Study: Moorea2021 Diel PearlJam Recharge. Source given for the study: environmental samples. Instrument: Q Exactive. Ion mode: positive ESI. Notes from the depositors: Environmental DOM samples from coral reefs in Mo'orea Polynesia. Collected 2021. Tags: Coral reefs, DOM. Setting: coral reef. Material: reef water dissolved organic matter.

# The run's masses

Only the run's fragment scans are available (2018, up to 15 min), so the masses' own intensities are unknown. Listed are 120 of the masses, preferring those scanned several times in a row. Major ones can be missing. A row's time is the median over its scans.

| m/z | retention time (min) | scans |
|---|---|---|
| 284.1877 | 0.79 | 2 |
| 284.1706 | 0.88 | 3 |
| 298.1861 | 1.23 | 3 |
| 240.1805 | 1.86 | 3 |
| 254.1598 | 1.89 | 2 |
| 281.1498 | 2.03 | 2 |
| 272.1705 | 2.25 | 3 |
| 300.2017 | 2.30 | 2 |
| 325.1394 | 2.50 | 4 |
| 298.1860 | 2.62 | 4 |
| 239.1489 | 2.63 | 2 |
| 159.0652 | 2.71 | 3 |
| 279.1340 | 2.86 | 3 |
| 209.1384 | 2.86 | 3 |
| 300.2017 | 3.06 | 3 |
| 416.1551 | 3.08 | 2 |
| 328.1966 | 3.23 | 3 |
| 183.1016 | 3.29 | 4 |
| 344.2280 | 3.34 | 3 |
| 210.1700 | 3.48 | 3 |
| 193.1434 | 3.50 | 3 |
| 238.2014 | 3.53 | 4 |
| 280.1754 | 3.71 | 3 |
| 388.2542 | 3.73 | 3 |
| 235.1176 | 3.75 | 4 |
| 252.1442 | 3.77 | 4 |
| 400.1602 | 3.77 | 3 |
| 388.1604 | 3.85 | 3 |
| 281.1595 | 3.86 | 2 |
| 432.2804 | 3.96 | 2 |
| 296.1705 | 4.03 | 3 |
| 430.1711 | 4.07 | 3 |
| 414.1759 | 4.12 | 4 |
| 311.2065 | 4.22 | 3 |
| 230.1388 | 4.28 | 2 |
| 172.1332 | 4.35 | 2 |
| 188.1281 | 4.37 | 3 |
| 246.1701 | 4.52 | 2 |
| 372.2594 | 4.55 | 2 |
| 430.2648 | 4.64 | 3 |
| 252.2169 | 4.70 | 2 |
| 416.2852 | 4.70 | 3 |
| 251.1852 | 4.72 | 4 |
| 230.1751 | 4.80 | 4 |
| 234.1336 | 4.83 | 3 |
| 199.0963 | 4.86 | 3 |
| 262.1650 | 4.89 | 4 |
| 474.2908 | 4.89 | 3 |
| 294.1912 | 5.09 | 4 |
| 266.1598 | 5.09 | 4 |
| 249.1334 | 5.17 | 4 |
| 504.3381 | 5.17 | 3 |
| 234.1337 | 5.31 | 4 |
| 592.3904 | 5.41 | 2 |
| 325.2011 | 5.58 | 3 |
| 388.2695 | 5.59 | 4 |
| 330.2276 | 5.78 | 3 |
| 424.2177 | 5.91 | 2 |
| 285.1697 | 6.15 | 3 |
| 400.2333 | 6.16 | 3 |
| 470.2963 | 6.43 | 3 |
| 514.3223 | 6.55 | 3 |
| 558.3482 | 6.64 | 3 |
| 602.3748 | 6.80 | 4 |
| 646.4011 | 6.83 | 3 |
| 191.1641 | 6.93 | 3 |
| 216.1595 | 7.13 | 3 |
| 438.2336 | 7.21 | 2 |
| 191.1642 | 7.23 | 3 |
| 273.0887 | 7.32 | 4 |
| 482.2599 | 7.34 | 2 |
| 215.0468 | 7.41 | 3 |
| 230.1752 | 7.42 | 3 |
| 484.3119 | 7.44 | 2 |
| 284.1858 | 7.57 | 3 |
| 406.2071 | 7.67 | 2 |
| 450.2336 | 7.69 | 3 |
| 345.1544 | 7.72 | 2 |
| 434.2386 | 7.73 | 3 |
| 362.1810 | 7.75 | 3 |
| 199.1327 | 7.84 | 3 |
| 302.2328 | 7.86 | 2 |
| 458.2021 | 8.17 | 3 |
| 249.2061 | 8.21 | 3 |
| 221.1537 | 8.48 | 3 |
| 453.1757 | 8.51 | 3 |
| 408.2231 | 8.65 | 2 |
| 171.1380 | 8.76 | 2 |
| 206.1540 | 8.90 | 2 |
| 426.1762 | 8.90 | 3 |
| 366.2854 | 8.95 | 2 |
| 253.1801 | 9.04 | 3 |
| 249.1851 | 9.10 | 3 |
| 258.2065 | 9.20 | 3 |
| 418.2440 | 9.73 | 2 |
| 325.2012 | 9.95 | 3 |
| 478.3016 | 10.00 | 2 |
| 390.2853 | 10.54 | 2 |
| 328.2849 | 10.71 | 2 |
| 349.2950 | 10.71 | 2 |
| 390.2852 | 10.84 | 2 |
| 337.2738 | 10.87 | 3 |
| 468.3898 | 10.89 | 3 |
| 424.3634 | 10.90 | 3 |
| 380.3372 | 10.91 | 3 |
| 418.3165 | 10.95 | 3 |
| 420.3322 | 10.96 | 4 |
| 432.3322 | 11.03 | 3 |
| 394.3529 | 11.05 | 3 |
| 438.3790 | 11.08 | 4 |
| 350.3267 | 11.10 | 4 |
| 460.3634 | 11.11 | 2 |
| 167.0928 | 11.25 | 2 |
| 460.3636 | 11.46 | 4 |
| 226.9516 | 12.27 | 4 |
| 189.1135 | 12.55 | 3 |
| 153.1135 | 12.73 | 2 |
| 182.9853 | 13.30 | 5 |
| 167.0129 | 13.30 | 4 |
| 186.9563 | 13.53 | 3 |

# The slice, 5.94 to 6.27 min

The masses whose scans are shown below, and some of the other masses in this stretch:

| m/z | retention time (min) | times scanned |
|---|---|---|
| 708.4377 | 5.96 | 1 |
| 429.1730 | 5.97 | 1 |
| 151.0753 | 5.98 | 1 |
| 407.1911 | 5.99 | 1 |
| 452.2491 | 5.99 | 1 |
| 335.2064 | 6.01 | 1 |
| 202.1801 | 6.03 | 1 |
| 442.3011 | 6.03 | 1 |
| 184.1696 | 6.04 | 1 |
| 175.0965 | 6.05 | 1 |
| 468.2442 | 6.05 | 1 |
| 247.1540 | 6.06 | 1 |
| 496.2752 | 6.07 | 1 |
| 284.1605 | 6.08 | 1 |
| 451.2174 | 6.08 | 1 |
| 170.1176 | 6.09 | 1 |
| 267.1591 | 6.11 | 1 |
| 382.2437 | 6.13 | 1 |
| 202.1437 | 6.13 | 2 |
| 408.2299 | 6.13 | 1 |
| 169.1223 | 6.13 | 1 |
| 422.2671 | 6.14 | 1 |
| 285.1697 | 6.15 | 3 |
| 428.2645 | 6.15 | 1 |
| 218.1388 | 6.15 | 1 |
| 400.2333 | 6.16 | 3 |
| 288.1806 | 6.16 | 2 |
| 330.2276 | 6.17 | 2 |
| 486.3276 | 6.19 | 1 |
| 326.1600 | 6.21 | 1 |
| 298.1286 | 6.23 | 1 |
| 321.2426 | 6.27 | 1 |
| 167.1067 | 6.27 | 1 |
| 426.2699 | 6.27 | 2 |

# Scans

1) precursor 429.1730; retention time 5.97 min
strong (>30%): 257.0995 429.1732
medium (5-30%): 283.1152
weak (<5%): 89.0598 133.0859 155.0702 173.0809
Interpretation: Tentatively O=C(O)CCCCC(=O)OCCOCCOCCOC(=O)CCCCC(=O)O or a related isomer (C18H30O10, [M+Na]+). Class: Carboxylic acids and derivatives.
Peak formulas, by exact mass:
- 89.0598 C4H9O2+
- 133.0859 C6H13O3+
- 155.0702 C8H11O3+
- 173.0809 C8H13O4+
- 257.0995 C10H18NaO6+
- 283.1152 C12H20NaO6+
- 429.1732 C18H30NaO10+ (precursor)
Possible structures for C18H30O10 [M+Na]+ (probability):
- O=C(O)CCCCC(=O)OCCOCCOCCOC(=O)CCCCC(=O)O (38%)
- not listed (62%)

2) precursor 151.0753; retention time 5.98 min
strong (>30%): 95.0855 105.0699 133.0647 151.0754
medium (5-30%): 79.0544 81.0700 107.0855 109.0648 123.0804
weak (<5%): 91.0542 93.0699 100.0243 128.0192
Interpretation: Composition C9H11O2+; not identified further.
Peak formulas, by exact mass:
- 79.0544 C6H7+ (loss of C3H4O2)
- 81.0700 C6H9+ (loss of C3H2O2)
- 91.0542 C7H7+ (loss of C2H4O2)
- 93.0699 C7H9+ (loss of C2H2O2)
- 95.0855 C7H11+ (loss of C2O2)
- 105.0699 C8H9+ (loss of CH2O2)
- 107.0855 C8H11+ (loss of CO2)
- 109.0648 C7H9O+ (loss of C2H2O)
- 123.0804 C8H11O+ (loss of CO)
- 133.0647 C9H9O+ (loss of H2O)
- 151.0754 C9H11O2+ (precursor)

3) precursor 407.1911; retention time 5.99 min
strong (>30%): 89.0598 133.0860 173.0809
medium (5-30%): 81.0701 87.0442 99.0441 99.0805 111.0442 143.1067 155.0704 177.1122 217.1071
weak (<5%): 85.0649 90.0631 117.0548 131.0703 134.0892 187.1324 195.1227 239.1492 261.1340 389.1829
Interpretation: Appears at about the same time as scan 1, and the two masses fit one molecule, C18H30O10, as [M+Na]+ there and [M+H]+ here. So this ion is probably C18H31O10+.
Peak formulas, by exact mass:
- 81.0701 C6H9+
- 87.0442 C4H7O2+
- 89.0598 C4H9O2+
- 99.0441 C5H7O2+
- 99.0805 C6H11O+
- 111.0442 C6H7O2+
- 133.0860 C6H13O3+
- 143.1067 C8H15O2+
- 155.0704 C8H11O3+
- 173.0809 C8H13O4+
- 177.1122 C8H17O4+
- 217.1071 C10H17O5+

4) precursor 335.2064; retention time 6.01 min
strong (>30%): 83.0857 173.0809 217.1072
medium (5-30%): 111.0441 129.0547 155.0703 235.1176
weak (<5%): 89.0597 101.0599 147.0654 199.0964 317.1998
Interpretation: Likely formula C16H30O7 ([M+H]+, ion C16H31O7+). Class: Fatty Acyls.
Peak formulas, by exact mass:
- 83.0857 C6H11+
- 101.0599 C5H9O2+
- 111.0441 C6H7O2+
- 129.0547 C6H9O3+
- 155.0703 C8H11O3+
- 173.0809 C8H13O4+
- 217.1072 C10H17O5+
- 235.1176 C10H19O6+

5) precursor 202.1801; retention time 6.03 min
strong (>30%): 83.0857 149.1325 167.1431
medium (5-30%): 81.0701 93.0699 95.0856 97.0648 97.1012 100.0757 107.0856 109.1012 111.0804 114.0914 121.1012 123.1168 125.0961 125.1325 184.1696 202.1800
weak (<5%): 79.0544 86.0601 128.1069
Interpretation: Composition C11H24NO2+; not identified further.
Peak formulas, by exact mass:
- 79.0544 C6H7+
- 81.0701 C6H9+
- 83.0857 C6H11+
- 93.0699 C7H9+
- 95.0856 C7H11+
- 97.0648 C6H9O+
- 97.1012 C7H13+
- 100.0757 C5H10NO+
- 107.0856 C8H11+
- 109.1012 C8H13+
- 111.0804 C7H11O+
- 114.0914 C6H12NO+ (loss of C5H12O)
- 121.1012 C9H13+
- 123.1168 C9H15+
- 125.0961 C8H13O+
- 125.1325 C9H17+ (loss of C2H7NO2)
- 149.1325 C11H17+ (loss of 2 H2O + NH3)
- 167.1431 C11H19O+ (loss of H2O + NH3)
- 184.1696 C11H22NO+ (loss of H2O)
- 202.1800 C11H24NO2+ (precursor)

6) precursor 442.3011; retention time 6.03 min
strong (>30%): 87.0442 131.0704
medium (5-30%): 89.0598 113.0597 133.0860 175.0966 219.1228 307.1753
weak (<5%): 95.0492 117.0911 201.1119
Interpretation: Likely formula C20H40O9 ([M+NH4]+, ion C20H44NO9+).
Peak formulas, by exact mass:
- 87.0442 C4H7O2+
- 89.0598 C4H9O2+
- 113.0597 C6H9O2+
- 117.0911 C6H13O2+
- 131.0704 C6H11O3+
- 133.0860 C6H13O3+
- 175.0966 C8H15O4+
- 219.1228 C10H19O5+

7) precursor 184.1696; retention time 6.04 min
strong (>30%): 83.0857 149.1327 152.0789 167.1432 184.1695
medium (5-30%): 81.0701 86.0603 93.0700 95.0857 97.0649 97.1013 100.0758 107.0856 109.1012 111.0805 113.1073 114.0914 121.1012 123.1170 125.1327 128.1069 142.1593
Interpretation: Composition C11H22NO+; not identified further.
Peak formulas, by exact mass:
- 81.0701 C6H9+
- 83.0857 C6H11+
- 86.0603 C4H8NO+ (loss of C7H14)
- 93.0700 C7H9+
- 95.0857 C7H11+ (loss of C4H11NO)
- 97.0649 C6H9O+ (loss of C5H13N)
- 97.1013 C7H13+ (loss of C4H9NO)
- 100.0758 C5H10NO+ (loss of C6H12)
- 107.0856 C8H11+
- 109.1012 C8H13+ (loss of C3H9NO)
- 111.0805 C7H11O+ (loss of C4H11N)
- 114.0914 C6H12NO+ (loss of C5H10)
- 121.1012 C9H13+
- 123.1170 C9H15+ (loss of C2H7NO)
- 125.1327 C9H17+ (loss of C2H5NO)
- 128.1069 C7H14NO+ (loss of C4H8)
- 142.1593 C9H20N+ (loss of C2H2O)
- 149.1327 C11H17+ (loss of H2O + NH3)
- 167.1432 C11H19O+ (loss of NH3)
- 184.1695 C11H22NO+ (precursor)
Possible structures for C11H23NO2 [M+H-H2O]+ (probability):
- 3-hydroxyundecanamide, CCCCCCCCC(O)CC(N)=O (7%)
- not listed (93%)

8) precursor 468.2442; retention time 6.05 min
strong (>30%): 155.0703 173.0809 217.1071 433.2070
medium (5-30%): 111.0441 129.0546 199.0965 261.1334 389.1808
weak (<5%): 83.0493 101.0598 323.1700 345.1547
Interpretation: Likely formula C20H34O11 ([M+NH4]+, ion C20H38NO11+).
Peak formulas, by exact mass:
- 83.0493 C5H7O+
- 101.0598 C5H9O2+
- 111.0441 C6H7O2+
- 129.0546 C6H9O3+
- 155.0703 C8H11O3+
- 173.0809 C8H13O4+
- 199.0965 C10H15O4+
- 217.1071 C10H17O5+
- 261.1334 C12H21O6+
- 389.1808 C18H29O9+
- 433.2070 C20H33O10+ (loss of H2O + NH3)
Possible structures for C20H34O11 [M+NH4]+ (probability):
- O=C(O)CCCCC(=O)OCCOCCOCCOCCOC(=O)CCCCC(=O)O (7%)
- O=C(CCCCC(=O)OCCOCCOC(=O)CCCCC(=O)OCCO)OCCO (in silico) (5%)
- not listed (88%)

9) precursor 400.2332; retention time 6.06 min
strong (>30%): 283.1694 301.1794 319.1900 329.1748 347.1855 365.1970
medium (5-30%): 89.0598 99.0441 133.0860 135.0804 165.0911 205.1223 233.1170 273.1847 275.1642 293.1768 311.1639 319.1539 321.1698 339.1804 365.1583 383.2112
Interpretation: Likely formula C20H30O7 ([M+NH4]+, ion C20H34NO7+).
Peak formulas, by exact mass:
- 89.0598 C4H9O2+
- 99.0441 C5H7O2+
- 133.0860 C6H13O3+
- 135.0804 C9H11O+
- 165.0911 C10H13O2+
- 205.1223 C13H17O2+
- 273.1847 C18H25O2+
- 275.1642 C17H23O3+
- 283.1694 C19H23O2+
- 301.1794 C19H25O3+
- 311.1639 C20H23O3+
- 319.1539 C18H23O5+
- 319.1900 C19H27O4+
- 321.1698 C18H25O5+
- 329.1748 C20H25O4+
- 339.1804 C18H27O6+ (loss of C2H7NO)
- 347.1855 C20H27O5+ (loss of 2 H2O + NH3)
- 365.1970 C20H29O6+ (loss of H2O + NH3)

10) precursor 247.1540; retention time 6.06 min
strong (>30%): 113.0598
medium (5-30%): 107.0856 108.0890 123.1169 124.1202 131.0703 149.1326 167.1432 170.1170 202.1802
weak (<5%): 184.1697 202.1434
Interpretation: Composition C12H23O5+; not identified further.
Peak formulas, by exact mass:
- 107.0856 C8H11+
- 113.0598 C6H9O2+
- 123.1169 C9H15+
- 131.0703 C6H11O3+
- 149.1326 C11H17+
- 167.1432 C11H19O+ (loss of CH4O4)

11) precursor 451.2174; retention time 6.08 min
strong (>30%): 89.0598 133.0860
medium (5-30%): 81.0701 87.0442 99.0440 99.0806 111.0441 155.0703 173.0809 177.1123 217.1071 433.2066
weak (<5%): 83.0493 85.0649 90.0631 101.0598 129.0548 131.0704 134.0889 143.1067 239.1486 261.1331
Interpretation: Appears at about the same time as scan 8, and the two masses fit one molecule, C20H34O11, as [M+NH4]+ there and [M+H]+ here. That would make the ion C20H35O11+.
Peak formulas, by exact mass:
- 81.0701 C6H9+
- 87.0442 C4H7O2+
- 89.0598 C4H9O2+
- 99.0440 C5H7O2+
- 99.0806 C6H11O+
- 111.0441 C6H7O2+
- 129.0548 C6H9O3+
- 133.0860 C6H13O3+
- 155.0703 C8H11O3+
- 173.0809 C8H13O4+
- 177.1123 C8H17O4+
- 217.1071 C10H17O5+
- 433.2066 C20H33O10+ (loss of H2O)

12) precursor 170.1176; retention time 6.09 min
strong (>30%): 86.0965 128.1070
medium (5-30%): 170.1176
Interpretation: Likely formula C9H15NO2 ([M+H]+, ion C9H16NO2+).
Peak formulas, by exact mass:
- 86.0965 C5H12N+ (loss of C4H4O2)
- 128.1070 C7H14NO+ (loss of C2H2O)
- 170.1176 C9H16NO2+ (precursor)

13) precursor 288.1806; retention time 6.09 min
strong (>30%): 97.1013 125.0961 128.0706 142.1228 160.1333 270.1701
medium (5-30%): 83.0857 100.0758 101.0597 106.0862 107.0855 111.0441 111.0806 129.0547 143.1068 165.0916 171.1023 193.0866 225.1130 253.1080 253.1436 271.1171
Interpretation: Likely formula C14H25NO5 ([M+H]+, ion C14H26NO5+).
Peak formulas, by exact mass:
- 83.0857 C6H11+
- 97.1013 C7H13+
- 100.0758 C5H10NO+
- 101.0597 C5H9O2+
- 106.0862 C4H12NO2+
- 107.0855 C8H11+
- 111.0441 C6H7O2+
- 111.0806 C7H11O+
- 125.0961 C8H13O+
- 128.0706 C6H10NO2+
- 129.0547 C6H9O3+
- 142.1228 C8H16NO+
- 143.1068 C8H15O2+
- 160.1333 C8H18NO2+
- 171.1023 C9H15O3+
- 193.0866 C11H13O3+
- 225.1130 C12H17O4+
- 253.1436 C14H21O4+ (loss of H2O + NH3)
- 270.1701 C14H24NO4+ (loss of H2O)

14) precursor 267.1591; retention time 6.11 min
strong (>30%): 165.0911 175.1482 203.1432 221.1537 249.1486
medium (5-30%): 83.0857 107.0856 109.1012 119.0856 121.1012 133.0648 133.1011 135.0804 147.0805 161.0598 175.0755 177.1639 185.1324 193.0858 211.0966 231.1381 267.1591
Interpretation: Composition C15H23O4+; not identified further. Class: Prenol lipids.
Peak formulas, by exact mass:
- 83.0857 C6H11+
- 107.0856 C8H11+
- 109.1012 C8H13+
- 119.0856 C9H11+
- 121.1012 C9H13+
- 133.0648 C9H9O+
- 133.1011 C10H13+
- 135.0804 C9H11O+
- 147.0805 C10H11O+
- 165.0911 C10H13O2+
- 175.1482 C13H19+ (loss of C2H4O4)
- 177.1639 C13H21+ (loss of C2H2O4)
- 185.1324 C14H17+
- 193.0858 C11H13O3+ (loss of C4H10O)
- 203.1432 C14H19O+ (loss of CH2O2 + H2O)
- 211.0966 C11H15O4+ (loss of C4H8)
- 221.1537 C14H21O2+ (loss of CH2O2)
- 231.1381 C15H19O2+ (loss of 2 H2O)
- 249.1486 C15H21O3+ (loss of H2O)
- 267.1591 C15H23O4+ (precursor)

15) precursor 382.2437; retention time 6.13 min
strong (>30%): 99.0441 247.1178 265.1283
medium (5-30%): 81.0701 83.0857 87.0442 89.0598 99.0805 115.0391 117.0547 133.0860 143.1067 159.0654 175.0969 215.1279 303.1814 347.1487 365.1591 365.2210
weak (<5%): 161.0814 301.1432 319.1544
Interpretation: Likely formula C17H32O8 ([M+NH4]+, ion C17H36NO8+).
Peak formulas, by exact mass:
- 81.0701 C6H9+
- 83.0857 C6H11+
- 87.0442 C4H7O2+
- 89.0598 C4H9O2+
- 99.0441 C5H7O2+
- 99.0805 C6H11O+
- 115.0391 C5H7O3+
- 117.0547 C5H9O3+
- 133.0860 C6H13O3+
- 143.1067 C8H15O2+
- 159.0654 C7H11O4+
- 161.0814 C7H13O4+
- 175.0969 C8H15O4+
- 265.1283 C11H21O7+
- 303.1814 C15H27O6+

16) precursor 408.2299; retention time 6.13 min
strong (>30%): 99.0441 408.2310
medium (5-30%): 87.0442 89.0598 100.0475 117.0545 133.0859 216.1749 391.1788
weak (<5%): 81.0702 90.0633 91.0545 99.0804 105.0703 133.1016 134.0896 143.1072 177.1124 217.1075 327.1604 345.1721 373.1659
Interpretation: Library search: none. Formula: undetermined. Small ions: 143.1072 C8H15O2+, 133.1016 C10H13+, 133.0859 C6H13O3+, 117.0545 C5H9O3+, 105.0703 C8H9+, 99.0804 C6H11O+, 99.0441 C5H7O2+, 91.0545 C7H7+, 89.0598 C4H9O2+, 87.0442 C4H7O2+, 81.0702 C6H9+.

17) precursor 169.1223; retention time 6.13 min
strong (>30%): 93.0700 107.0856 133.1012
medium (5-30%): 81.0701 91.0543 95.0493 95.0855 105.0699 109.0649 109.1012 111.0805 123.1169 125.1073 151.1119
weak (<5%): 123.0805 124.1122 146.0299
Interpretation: Likely formula C10H16O2 ([M+H]+, ion C10H17O2+).
Peak formulas, by exact mass:
- 81.0701 C6H9+ (loss of C4H8O2)
- 91.0543 C7H7+
- 93.0700 C7H9+ (loss of C3H8O2)
- 95.0493 C6H7O+ (loss of C4H10O)
- 95.0855 C7H11+ (loss of C3H6O2)
- 105.0699 C8H9+
- 107.0856 C8H11+ (loss of C2H6O2)
- 109.0649 C7H9O+ (loss of C3H8O)
- 109.1012 C8H13+ (loss of C2H4O2)
- 111.0805 C7H11O+ (loss of C3H6O)
- 123.0805 C8H11O+ (loss of C2H6O)
- 123.1169 C9H15+ (loss of CH2O2)
- 133.1012 C10H13+ (loss of 2 H2O)
- 151.1119 C10H15O+ (loss of H2O)

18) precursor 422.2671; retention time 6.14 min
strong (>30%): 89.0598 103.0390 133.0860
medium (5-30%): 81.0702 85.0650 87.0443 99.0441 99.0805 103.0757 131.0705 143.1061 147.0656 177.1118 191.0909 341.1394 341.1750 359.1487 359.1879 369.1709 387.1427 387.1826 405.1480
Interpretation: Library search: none. Tentative formulas, best first: C20H41NO6P+ 0.46. Small ions: 147.0656 C6H11O4+, 133.0860 C6H13O3+, 131.0705 C6H11O3+, 103.0757 C5H11O2+, 103.0390 C4H7O3+, 99.0805 C6H11O+, 99.0441 C5H7O2+, 89.0598 C4H9O2+, 87.0443 C4H7O2+, 85.0650 C5H9O+, 81.0702 C6H9+.

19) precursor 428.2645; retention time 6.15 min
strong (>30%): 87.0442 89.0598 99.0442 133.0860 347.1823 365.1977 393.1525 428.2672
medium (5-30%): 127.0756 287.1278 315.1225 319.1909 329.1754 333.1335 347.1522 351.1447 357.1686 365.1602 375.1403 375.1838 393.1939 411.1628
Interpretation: Ion formula probably C22H38NO7+.

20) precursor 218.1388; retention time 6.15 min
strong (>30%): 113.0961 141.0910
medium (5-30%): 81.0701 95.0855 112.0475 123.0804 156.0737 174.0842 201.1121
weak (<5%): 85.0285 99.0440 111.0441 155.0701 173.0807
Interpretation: Composition C10H20NO4+; not identified further.
Peak formulas, by exact mass:
- 81.0701 C6H9+
- 85.0285 C4H5O2+
- 95.0855 C7H11+
- 113.0961 C7H13O+
- 123.0804 C8H11O+
- 141.0910 C8H13O2+ (loss of C2H7NO2)
- 201.1121 C10H17O4+ (loss of NH3)

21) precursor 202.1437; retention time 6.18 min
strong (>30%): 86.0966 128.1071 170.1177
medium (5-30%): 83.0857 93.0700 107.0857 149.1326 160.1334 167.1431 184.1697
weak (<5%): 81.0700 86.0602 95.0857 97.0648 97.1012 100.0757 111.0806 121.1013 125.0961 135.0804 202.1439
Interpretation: Likely formula C10H19NO3 ([M+H]+, ion C10H20NO3+).
Peak formulas, by exact mass:
- 81.0700 C6H9+
- 83.0857 C6H11+
- 86.0966 C5H12N+
- 93.0700 C7H9+
- 97.0648 C6H9O+
- 97.1012 C7H13+
- 100.0757 C5H10NO+
- 107.0857 C8H11+
- 111.0806 C7H11O+ (loss of C3H9NO2)
- 121.1013 C9H13+
- 125.0961 C8H13O+ (loss of C2H7NO2)
- 128.1071 C7H14NO+ (loss of C3H6O2)
- 160.1334 C8H18NO2+ (loss of C2H2O)
- 170.1177 C9H16NO2+ (loss of CH4O)
- 202.1439 C10H20NO3+ (precursor)

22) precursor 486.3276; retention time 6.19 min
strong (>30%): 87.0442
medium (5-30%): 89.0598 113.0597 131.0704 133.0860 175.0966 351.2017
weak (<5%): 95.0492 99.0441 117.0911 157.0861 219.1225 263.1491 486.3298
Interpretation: Likely formula C22H44O10 ([M+NH4]+, ion C22H48NO10+).
Peak formulas, by exact mass:
- 87.0442 C4H7O2+
- 89.0598 C4H9O2+
- 95.0492 C6H7O+
- 113.0597 C6H9O2+
- 131.0704 C6H11O3+
- 133.0860 C6H13O3+
- 157.0861 C8H13O3+
- 175.0966 C8H15O4+
- 263.1491 C12H23O6+
- 486.3298 C22H48NO10+ (precursor)

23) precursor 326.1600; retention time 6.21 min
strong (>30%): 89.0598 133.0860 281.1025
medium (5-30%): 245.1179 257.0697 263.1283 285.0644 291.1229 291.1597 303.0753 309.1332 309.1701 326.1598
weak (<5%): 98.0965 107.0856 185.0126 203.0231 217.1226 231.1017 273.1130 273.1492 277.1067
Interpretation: Composition C16H24NO6+; not identified further.
Peak formulas, by exact mass:
- 89.0598 C4H9O2+
- 133.0860 C6H13O3+
- 245.1179 C15H17O3+
- 263.1283 C15H19O4+ (loss of CH5NO2)
- 281.1025 C14H17O6+ (loss of C2H7N)
- 291.1229 C16H19O5+ (loss of H2O + NH3)
- 309.1332 C16H21O6+ (loss of NH3)
- 326.1598 C16H24NO6+ (precursor)

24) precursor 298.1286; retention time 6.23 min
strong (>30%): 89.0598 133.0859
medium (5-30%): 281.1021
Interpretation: Likely formula C14H16O6 ([M+NH4]+, ion C14H20NO6+).
Peak formulas, by exact mass:
- 89.0598 C4H9O2+
- 133.0859 C6H13O3+
- 281.1021 C14H17O6+ (loss of NH3)
Possible structures for C14H16O6 [M+NH4]+ (probability):
- O=C1OCCOCCOCCOC(=O)c2ccccc21 (in silico) (13%)
- O=C1OCCOCCOCCOC(=O)c2cccc1c2 (8%)
- O=C1OCCOCCOCCOC(=O)c2ccc1cc2 (4%)
- not listed (75%)

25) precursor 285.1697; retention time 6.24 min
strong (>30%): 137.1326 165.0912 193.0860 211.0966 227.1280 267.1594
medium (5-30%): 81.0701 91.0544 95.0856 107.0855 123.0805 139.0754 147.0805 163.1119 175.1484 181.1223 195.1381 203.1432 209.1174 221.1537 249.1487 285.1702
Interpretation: Composition C15H25O5+; not identified further.
Peak formulas, by exact mass:
- 81.0701 C6H9+
- 91.0544 C7H7+
- 95.0856 C7H11+
- 107.0855 C8H11+
- 123.0805 C8H11O+
- 137.1326 C10H17+
- 139.0754 C8H11O2+
- 147.0805 C10H11O+
- 163.1119 C11H15O+
- 165.0912 C10H13O2+
- 175.1484 C13H19+
- 181.1223 C11H17O2+
- 195.1381 C12H19O2+ (loss of C3H6O3)
- 203.1432 C14H19O+
- 209.1174 C12H17O3+ (loss of C3H8O2)
- 211.0966 C11H15O4+ (loss of C4H10O)
- 221.1537 C14H21O2+ (loss of CH2O2 + H2O)
- 227.1280 C12H19O4+ (loss of C3H6O)
- 249.1487 C15H21O3+ (loss of 2 H2O)
- 267.1594 C15H23O4+ (loss of H2O)
- 285.1702 C15H25O5+ (precursor)

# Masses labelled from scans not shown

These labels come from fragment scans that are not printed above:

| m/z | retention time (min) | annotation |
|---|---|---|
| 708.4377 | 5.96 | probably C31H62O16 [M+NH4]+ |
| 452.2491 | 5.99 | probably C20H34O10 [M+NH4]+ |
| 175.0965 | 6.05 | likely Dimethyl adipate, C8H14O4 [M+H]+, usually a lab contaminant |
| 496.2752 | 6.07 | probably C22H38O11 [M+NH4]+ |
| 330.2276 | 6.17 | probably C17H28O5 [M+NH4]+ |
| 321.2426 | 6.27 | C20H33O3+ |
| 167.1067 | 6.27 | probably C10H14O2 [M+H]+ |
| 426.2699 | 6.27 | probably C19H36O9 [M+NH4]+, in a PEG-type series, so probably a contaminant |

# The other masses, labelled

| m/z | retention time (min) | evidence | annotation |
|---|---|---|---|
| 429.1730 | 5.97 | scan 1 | tentatively O=C(O)CCCCC(=O)OCCOCCOCCOC(=O)CCCCC(=O)O or an isomer, C18H30O10 [M+Na]+, usually a lab contaminant |
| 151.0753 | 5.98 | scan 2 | C9H11O2+ |
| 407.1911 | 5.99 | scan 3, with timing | probably [M+H]+ of the molecule that gives 429.1730 (tentatively O=C(O)CCCCC(=O)OCCOCCOCCOC(=O)CCCCC(=O)O or an isomer), usually a lab contaminant |
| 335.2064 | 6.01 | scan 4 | probably C16H30O7 [M+H]+ |
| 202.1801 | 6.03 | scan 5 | C11H24NO2+ |
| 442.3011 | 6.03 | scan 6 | probably C20H40O9 [M+NH4]+ |
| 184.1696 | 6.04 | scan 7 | C11H22NO+ |
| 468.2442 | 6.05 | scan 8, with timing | probably [M+NH4]+ of the molecule that gives 451.2174 (C20H34O11) |
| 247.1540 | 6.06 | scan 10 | C12H23O5+ |
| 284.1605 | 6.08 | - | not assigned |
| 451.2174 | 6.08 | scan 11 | probably C20H34O11 [M+H]+ |
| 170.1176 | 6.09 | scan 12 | probably C9H15NO2 [M+H]+ |
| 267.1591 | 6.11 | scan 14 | C15H23O4+ |
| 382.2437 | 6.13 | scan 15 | probably C17H32O8 [M+NH4]+, in a PEG-type series, so probably a contaminant |
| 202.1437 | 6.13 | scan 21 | probably C10H19NO3 [M+H]+ |
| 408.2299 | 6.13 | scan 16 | not assigned |
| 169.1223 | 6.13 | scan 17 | probably C10H16O2 [M+H]+ |
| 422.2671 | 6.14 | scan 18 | not assigned |
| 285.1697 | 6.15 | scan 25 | C15H25O5+ |
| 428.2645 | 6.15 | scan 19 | tentatively C22H38NO7+ |
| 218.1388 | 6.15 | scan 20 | C10H20NO4+ |
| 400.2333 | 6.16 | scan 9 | probably C20H30O7 [M+NH4]+ |
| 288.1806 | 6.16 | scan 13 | probably C14H25NO5 [M+H]+ |
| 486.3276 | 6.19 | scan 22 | probably C22H44O10 [M+NH4]+ |
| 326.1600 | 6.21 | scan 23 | C16H24NO6+ |
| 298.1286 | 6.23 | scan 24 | probably C14H16O6 [M+NH4]+ |

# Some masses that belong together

- At 5.97 min, 2 masses probably come from one molecule, tentatively O=C(O)CCCCC(=O)OCCOCCOCCOC(=O)CCCCC(=O)O or an isomer (C18H30O10), usually a lab contaminant: 429.1730 [M+Na]+ and 407.1911 [M+H]+.
- At 6.08 min, 2 masses probably come from one molecule, C20H34O11: 451.2174 [M+H]+ and 468.2442 [M+NH4]+.